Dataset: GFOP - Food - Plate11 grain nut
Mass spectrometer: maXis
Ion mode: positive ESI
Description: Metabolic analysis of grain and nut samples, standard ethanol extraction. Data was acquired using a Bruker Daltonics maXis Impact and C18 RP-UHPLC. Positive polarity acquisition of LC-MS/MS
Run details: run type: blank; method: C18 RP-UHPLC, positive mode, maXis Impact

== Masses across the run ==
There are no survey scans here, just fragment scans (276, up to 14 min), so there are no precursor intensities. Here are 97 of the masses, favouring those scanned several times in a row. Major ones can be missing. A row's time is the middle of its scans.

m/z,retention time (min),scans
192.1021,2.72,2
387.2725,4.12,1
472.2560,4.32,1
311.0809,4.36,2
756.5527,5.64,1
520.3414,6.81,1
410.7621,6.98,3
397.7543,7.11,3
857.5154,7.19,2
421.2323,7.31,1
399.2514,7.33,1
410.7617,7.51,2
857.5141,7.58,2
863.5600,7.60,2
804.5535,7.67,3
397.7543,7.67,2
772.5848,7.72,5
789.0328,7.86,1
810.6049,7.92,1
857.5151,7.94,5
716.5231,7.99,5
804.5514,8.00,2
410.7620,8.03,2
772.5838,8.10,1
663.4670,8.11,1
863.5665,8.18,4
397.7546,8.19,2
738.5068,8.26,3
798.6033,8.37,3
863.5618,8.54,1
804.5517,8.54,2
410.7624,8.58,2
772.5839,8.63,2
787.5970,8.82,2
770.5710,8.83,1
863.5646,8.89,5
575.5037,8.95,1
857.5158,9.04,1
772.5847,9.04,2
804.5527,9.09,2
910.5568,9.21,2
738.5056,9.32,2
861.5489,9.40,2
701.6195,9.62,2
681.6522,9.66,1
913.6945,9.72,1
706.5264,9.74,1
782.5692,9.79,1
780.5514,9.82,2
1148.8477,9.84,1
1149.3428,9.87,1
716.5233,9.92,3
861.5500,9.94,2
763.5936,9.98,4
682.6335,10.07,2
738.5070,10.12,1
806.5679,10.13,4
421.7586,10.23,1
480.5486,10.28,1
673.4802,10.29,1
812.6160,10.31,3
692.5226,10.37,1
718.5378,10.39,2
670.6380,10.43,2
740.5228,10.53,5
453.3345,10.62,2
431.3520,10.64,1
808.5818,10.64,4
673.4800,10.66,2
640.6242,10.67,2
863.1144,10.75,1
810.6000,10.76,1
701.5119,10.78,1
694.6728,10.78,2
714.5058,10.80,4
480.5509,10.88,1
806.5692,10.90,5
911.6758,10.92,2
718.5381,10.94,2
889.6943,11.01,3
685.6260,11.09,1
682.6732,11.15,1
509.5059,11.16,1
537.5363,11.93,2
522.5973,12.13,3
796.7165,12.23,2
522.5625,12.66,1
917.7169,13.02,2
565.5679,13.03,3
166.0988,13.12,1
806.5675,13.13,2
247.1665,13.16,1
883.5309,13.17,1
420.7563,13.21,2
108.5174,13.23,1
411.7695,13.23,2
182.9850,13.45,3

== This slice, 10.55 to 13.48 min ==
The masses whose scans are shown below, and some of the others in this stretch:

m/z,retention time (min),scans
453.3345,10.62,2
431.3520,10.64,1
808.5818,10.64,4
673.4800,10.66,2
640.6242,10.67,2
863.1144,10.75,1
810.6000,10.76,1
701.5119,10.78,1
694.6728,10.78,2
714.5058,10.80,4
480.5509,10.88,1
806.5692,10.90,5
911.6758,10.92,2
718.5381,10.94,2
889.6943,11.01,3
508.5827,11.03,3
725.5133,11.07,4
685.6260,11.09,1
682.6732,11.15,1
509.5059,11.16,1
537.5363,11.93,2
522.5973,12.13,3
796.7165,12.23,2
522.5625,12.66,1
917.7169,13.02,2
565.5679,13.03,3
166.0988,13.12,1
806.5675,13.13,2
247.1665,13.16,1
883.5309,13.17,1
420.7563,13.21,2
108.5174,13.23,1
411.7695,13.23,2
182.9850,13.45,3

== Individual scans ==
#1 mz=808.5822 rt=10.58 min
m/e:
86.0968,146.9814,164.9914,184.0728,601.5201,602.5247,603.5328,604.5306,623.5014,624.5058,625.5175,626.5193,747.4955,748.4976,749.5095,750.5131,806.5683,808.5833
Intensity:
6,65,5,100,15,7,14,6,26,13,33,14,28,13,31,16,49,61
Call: Tentative composition C44H84NNaO8P+. Another ion of the same compound would help confirm this.
Peak formulas, by exact mass:
86.0968 C5H12N+
146.9814 C2H5NaO4P+
164.9914 C2H7NaO5P+
601.5201 C39H69O4+
749.5095 C41H75NaO8P+ loss of C3H9N
808.5833 C44H84NNaO8P+ (precursor)

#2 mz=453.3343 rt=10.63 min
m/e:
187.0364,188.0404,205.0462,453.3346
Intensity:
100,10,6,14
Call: Tentative composition C28H46NaO3+.
Chance of each structure for C28H46O3 [M+Na]+:
0.11 Cc1c(O)cc2c(c1C=O)OC(C)(CCCC(C)CCCC(C)CCCC(C)C)CC2
0.10 Cc1cc(O)c(C=O)c2c1OC(C)(CCCC(C)CCCC(C)CCCC(C)C)CC2
0.06 CC(=O)c1c(O)ccc2c1OC(C)(CCCC(C)CCCC(C)CCCC(C)C)CC2
0.04 CC(=O)c1cc2c(cc1O)OC(C)(CCCC(C)CCCC(C)CCCC(C)C)CC2
0.69 something else
Peak formulas, by exact mass:
187.0364 C9H8NaO3+
453.3346 C28H46NaO3+ (precursor)

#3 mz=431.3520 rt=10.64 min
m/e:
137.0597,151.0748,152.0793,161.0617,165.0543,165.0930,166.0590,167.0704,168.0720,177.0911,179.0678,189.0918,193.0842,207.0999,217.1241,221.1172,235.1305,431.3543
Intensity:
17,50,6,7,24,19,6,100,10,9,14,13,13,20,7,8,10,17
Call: Likely formula C28H46O3 ([M+H]+, ion C28H47O3+).
Chance of each structure for C28H46O3 [M+H]+:
0.11 CC1=C(C)C2=C(CCC(C)(CCCC(C)CCCC(C)CCCC(C)C)O2)C(=O)C1=O
0.06 CC(=CCC1=C(O)C(C)=C(C)C(=O)C1=O)CCCC(C)CCCC(C)CCCC(C)C
0.05 Cc1c(O)cc2c(c1C)OC(C)(CCCC(C)CCCC(C)CCCC(C)C)CC2=O
0.03 Cc1c(O)cc2c(c1C=O)OC(C)(CCCC(C)CCCC(C)CCCC(C)C)CC2
0.75 something else
Peak formulas, by exact mass:
137.0597 C8H9O2+
151.0748 C9H11O2+
165.0543 C9H9O3+
167.0704 C9H11O3+
177.0911 C11H13O2+
189.0918 C12H13O2+
221.1172 C13H17O3+
431.3543 C28H47O3+ (precursor)

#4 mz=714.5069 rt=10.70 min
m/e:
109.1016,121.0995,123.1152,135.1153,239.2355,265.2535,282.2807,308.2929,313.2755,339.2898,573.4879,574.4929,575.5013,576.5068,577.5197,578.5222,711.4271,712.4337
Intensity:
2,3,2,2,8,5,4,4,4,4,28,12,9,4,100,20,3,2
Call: Tentative composition C39H73NO8P+.
Peak formulas, by exact mass:
265.2535 C18H33O+
573.4879 C37H65O4+
575.5013 C37H67O4+
577.5197 C37H69O4+

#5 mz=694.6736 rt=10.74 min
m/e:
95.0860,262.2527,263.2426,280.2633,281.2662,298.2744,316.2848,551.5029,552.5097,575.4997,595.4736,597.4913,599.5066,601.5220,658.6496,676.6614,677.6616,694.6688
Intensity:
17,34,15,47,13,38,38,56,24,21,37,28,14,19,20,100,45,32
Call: Precursor loses H2O to 676.6614. Formula candidates: C44H88NO4+, score 0.86. The first would be C44H87NO4 as [M+H]+. Assuming C44H88NO4+: peaks explained: 676.6614 C44H86NO3+, 658.6496 C44H84NO2+, 551.5029 C35H67O4+, 316.2848 C18H38NO3+, 298.2744 C18H36NO2+, 280.2633 C18H34NO+, 262.2527 C18H32N+, 95.0860 C7H11+. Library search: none.

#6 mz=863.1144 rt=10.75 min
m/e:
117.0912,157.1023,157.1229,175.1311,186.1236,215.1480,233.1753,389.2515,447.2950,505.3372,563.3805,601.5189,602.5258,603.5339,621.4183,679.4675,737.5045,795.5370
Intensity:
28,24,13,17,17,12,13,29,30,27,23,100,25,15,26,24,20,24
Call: Fragments with one fitting formula: 157.1229 C9H17O2+, 117.0912 C6H13O2+. No formula scored well. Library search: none.

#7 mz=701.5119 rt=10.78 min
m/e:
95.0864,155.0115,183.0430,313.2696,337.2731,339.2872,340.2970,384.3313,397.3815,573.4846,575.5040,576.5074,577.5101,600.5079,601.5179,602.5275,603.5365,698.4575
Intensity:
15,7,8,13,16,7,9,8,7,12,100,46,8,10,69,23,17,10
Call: Tentatively CCCCCC=CCC=CCCCCCCCC(=O)OCC(COP(=O)(O)OCC)OC(=O)CCCCCCCCCCCCCCC or a related isomer (C39H73O8P, [M+H]+). Likely class: Glycerophospholipids. A better scan would help confirm this.
Peak formulas, by exact mass:
95.0864 C7H11+
337.2731 C21H37O3+
397.3815 C29H49+
575.5040 C37H67O4+
601.5179 C39H69O4+
602.5275 C39H70O4+•
603.5365 C39H71O4+ loss of H3PO4

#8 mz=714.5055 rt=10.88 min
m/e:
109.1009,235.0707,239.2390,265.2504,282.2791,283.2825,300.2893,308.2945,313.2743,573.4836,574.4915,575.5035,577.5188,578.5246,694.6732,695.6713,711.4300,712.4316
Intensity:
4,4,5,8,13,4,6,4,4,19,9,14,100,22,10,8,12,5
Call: Likely formula C39H72NO8P ([M+H]+, ion C39H73NO8P+).
Peak formulas, by exact mass:
282.2791 C18H36NO+
300.2893 C18H38NO2+
308.2945 C20H38NO+
575.5035 C37H67O4+
577.5188 C37H69O4+

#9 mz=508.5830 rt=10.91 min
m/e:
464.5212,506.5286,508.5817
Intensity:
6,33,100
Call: Ion formula C35H74N+; adduct and structure open. A better scan would help confirm this.

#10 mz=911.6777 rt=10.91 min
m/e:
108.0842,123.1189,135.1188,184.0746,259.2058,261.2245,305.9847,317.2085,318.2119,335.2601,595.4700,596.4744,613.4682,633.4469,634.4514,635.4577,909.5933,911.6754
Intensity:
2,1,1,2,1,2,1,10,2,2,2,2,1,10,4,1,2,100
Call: Tentative composition C57H92NaO7+. Another ion of the same compound would help confirm this.

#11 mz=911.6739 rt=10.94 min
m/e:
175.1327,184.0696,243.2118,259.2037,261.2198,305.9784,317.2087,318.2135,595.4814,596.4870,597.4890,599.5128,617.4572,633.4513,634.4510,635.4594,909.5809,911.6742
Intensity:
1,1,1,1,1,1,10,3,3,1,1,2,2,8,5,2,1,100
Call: Tentative composition C57H92NaO7+.
Peak formulas, by exact mass:
175.1327 C9H19O3+
243.2118 C18H27+
259.2037 C16H28NaO+
261.2198 C16H30NaO+
317.2087 C18H30NaO3+
597.4890 C39H65O4+
911.6742 C57H92NaO7+ (precursor)

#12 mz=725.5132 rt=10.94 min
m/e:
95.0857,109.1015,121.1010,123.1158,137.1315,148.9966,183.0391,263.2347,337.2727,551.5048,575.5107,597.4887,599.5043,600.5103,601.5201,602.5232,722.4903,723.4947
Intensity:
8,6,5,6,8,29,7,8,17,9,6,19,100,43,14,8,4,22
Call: Likely formula C41H73O8P ([M+H]+, ion C41H74O8P+).
Peak formulas, by exact mass:
95.0857 C7H11+
109.1015 C8H13+
121.1010 C9H13+
337.2727 C21H37O3+
551.5048 C35H67O4+
597.4887 C39H65O4+
599.5043 C39H67O4+
601.5201 C39H69O4+

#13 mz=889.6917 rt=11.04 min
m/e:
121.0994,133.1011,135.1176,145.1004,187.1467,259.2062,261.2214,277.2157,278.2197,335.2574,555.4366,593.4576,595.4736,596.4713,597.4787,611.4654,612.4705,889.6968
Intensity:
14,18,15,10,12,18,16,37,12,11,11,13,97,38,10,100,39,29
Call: Tentative composition C57H93O7+.
Peak formulas, by exact mass:
133.1011 C10H13+
135.1176 C10H15+
145.1004 C11H13+
259.2062 C18H27O+
261.2214 C18H29O+
277.2157 C18H29O2+
335.2574 C21H35O3+
593.4576 C39H61O4+
595.4736 C39H63O4+
611.4654 C39H63O5+
889.6968 C57H93O7+ (precursor)

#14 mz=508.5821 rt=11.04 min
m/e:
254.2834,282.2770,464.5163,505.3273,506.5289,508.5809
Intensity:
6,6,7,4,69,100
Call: Tentative composition C35H74N+. A better scan would help confirm this.

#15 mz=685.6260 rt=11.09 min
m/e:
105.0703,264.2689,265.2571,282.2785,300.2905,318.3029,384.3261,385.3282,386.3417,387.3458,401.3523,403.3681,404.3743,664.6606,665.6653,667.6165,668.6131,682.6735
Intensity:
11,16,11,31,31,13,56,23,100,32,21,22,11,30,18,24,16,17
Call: Tentative composition C44H81N2O3+.
Chance of each structure for C44H80N2O3 [M+H]+:
0.26 CCCCCCCCCCCCCCCCCC(=O)NCc1cccc(CNC(=O)CCCCCCCCCCC(O)CCCCCC)c1
0.74 something else
Peak formulas, by exact mass:
105.0703 C8H9+
264.2689 C18H34N+
282.2785 C18H36NO+
300.2905 C18H38NO2+
318.3029 C21H38N2+•
384.3261 C26H42NO+
386.3417 C26H44NO+
401.3523 C26H45N2O+
403.3681 C26H47N2O+
667.6165 C44H79N2O2+ loss of H2O

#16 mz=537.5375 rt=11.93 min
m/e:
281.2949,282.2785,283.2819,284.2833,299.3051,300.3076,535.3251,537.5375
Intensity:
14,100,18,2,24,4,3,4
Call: Tentatively N-[2-(hexadecanoylamino)ethyl]hexadecanamide, CCCCCCCCCCCCCCCC(=O)NCCNC(=O)CCCCCCCCCCCCCCC or a related isomer (C34H68N2O2, [M+H]+). Likely class: Fatty Acyls.
Peak formulas, by exact mass:
281.2949 C18H37N2+
282.2785 C18H36NO+
299.3051 C18H39N2O+
537.5375 C34H69N2O2+ (precursor)

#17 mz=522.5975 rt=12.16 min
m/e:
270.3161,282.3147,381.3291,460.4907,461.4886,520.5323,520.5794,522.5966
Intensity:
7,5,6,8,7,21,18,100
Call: Ion formula C36H76N+; adduct and structure open. A better scan would help confirm this.

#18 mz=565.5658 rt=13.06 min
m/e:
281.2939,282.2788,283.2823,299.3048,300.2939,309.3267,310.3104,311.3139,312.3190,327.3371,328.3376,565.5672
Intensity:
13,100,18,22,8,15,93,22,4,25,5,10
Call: [M+H]+ of C36H72N2O2; probably N-[2-(hexadecanoylamino)ethyl]octadecanamide, CCCCCCCCCCCCCCCCCC(=O)NCCNC(=O)CCCCCCCCCCCCCCC or a near isomer. Likely class: Fatty Acyls.
Peak formulas, by exact mass:
282.2788 C18H36NO+
299.3048 C18H39N2O+
309.3267 C20H41N2+
310.3104 C20H40NO+
327.3371 C20H43N2O+
565.5672 C36H73N2O2+ (precursor)

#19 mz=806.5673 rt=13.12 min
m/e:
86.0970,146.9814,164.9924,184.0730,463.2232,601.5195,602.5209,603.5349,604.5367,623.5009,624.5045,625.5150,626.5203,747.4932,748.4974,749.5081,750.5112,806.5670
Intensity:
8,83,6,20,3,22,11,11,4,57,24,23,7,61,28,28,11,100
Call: Tentative composition C44H82NNaO8P+. Likely class: Glycerophospholipids.
Peak formulas, by exact mass:
86.0970 C5H12N+
146.9814 C2H5NaO4P+
164.9924 C2H7NaO5P+
747.4932 C41H73NaO8P+ loss of C3H9N
749.5081 C41H75NaO8P+ loss of C3H7N
806.5670 C44H82NNaO8P+ (precursor)

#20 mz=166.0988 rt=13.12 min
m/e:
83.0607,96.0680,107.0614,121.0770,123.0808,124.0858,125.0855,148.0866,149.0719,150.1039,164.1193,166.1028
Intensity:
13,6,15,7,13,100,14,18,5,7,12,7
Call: Fragments with one fitting formula: 148.0866 C8H10N3+, 123.0808 C8H11O+, 83.0607 C4H7N2+. No formula scored well. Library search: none.

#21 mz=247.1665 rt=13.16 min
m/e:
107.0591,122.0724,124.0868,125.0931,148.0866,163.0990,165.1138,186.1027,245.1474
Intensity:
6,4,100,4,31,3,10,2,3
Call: Tentative composition C12H19N6+.
Peak formulas, by exact mass:
124.0868 C6H10N3+
148.0866 C8H10N3+ loss of C4H9N3
165.1138 C8H13N4+ loss of C4H6N2

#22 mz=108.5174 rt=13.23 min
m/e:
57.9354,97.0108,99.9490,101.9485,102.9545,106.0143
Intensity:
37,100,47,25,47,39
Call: Likely inorganic or metal-containing ion. A better scan would help confirm this.

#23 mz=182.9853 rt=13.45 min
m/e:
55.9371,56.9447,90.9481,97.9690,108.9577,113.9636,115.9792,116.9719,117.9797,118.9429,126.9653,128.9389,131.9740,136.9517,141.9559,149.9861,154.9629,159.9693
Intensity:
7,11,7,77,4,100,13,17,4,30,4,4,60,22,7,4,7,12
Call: Likely inorganic or metal-containing ion.

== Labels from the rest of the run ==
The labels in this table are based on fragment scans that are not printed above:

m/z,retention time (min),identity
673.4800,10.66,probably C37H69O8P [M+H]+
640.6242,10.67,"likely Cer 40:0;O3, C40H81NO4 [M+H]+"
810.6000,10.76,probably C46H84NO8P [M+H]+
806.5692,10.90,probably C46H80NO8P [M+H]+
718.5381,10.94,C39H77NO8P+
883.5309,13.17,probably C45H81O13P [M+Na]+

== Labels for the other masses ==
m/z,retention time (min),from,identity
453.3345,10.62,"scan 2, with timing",probably [M+Na]+ of the molecule that gives 431.3520 (C28H46O3)
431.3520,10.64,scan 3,probably C28H46O3 [M+H]+
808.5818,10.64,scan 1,tentatively C44H84NNaO8P+
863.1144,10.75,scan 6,unassigned
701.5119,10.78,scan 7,"tentatively CCCCCC=CCC=CCCCCCCCC(=O)OCC(COP(=O)(O)OCC)OC(=O)CCCCCCCCCCCCCCC or an isomer, C39H73O8P [M+H]+"
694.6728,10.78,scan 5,unassigned
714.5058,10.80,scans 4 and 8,probably C39H72NO8P [M+H]+
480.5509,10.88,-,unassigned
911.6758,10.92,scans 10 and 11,tentatively C57H92NaO7+
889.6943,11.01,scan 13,tentatively C57H93O7+
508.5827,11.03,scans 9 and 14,probably C35H74N+
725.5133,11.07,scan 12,probably C41H73O8P [M+H]+
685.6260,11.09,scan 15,tentatively C44H81N2O3+
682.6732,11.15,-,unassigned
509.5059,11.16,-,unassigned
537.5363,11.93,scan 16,"tentatively N-[2-(hexadecanoylamino)ethyl]hexadecanamide or an isomer, C34H68N2O2 [M+H]+, usually a lab contaminant"
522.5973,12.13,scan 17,probably C36H76N+
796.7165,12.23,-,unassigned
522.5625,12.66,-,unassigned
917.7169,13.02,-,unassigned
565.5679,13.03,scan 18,"likely N-[2-(hexadecanoylamino)ethyl]octadecanamide or an isomer, C36H72N2O2 [M+H]+, usually a lab contaminant"
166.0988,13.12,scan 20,unassigned
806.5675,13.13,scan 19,tentatively C44H82NNaO8P+
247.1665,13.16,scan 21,tentatively C12H19N6+
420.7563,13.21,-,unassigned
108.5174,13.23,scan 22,probably an inorganic or metal-containing ion
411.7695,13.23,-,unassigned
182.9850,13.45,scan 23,probably an inorganic or metal-containing ion

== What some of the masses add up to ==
- At 10.64 min, 2 masses probably come from one molecule, C28H46O3: 431.3520 [M+H]+ and 453.3345 [M+Na]+.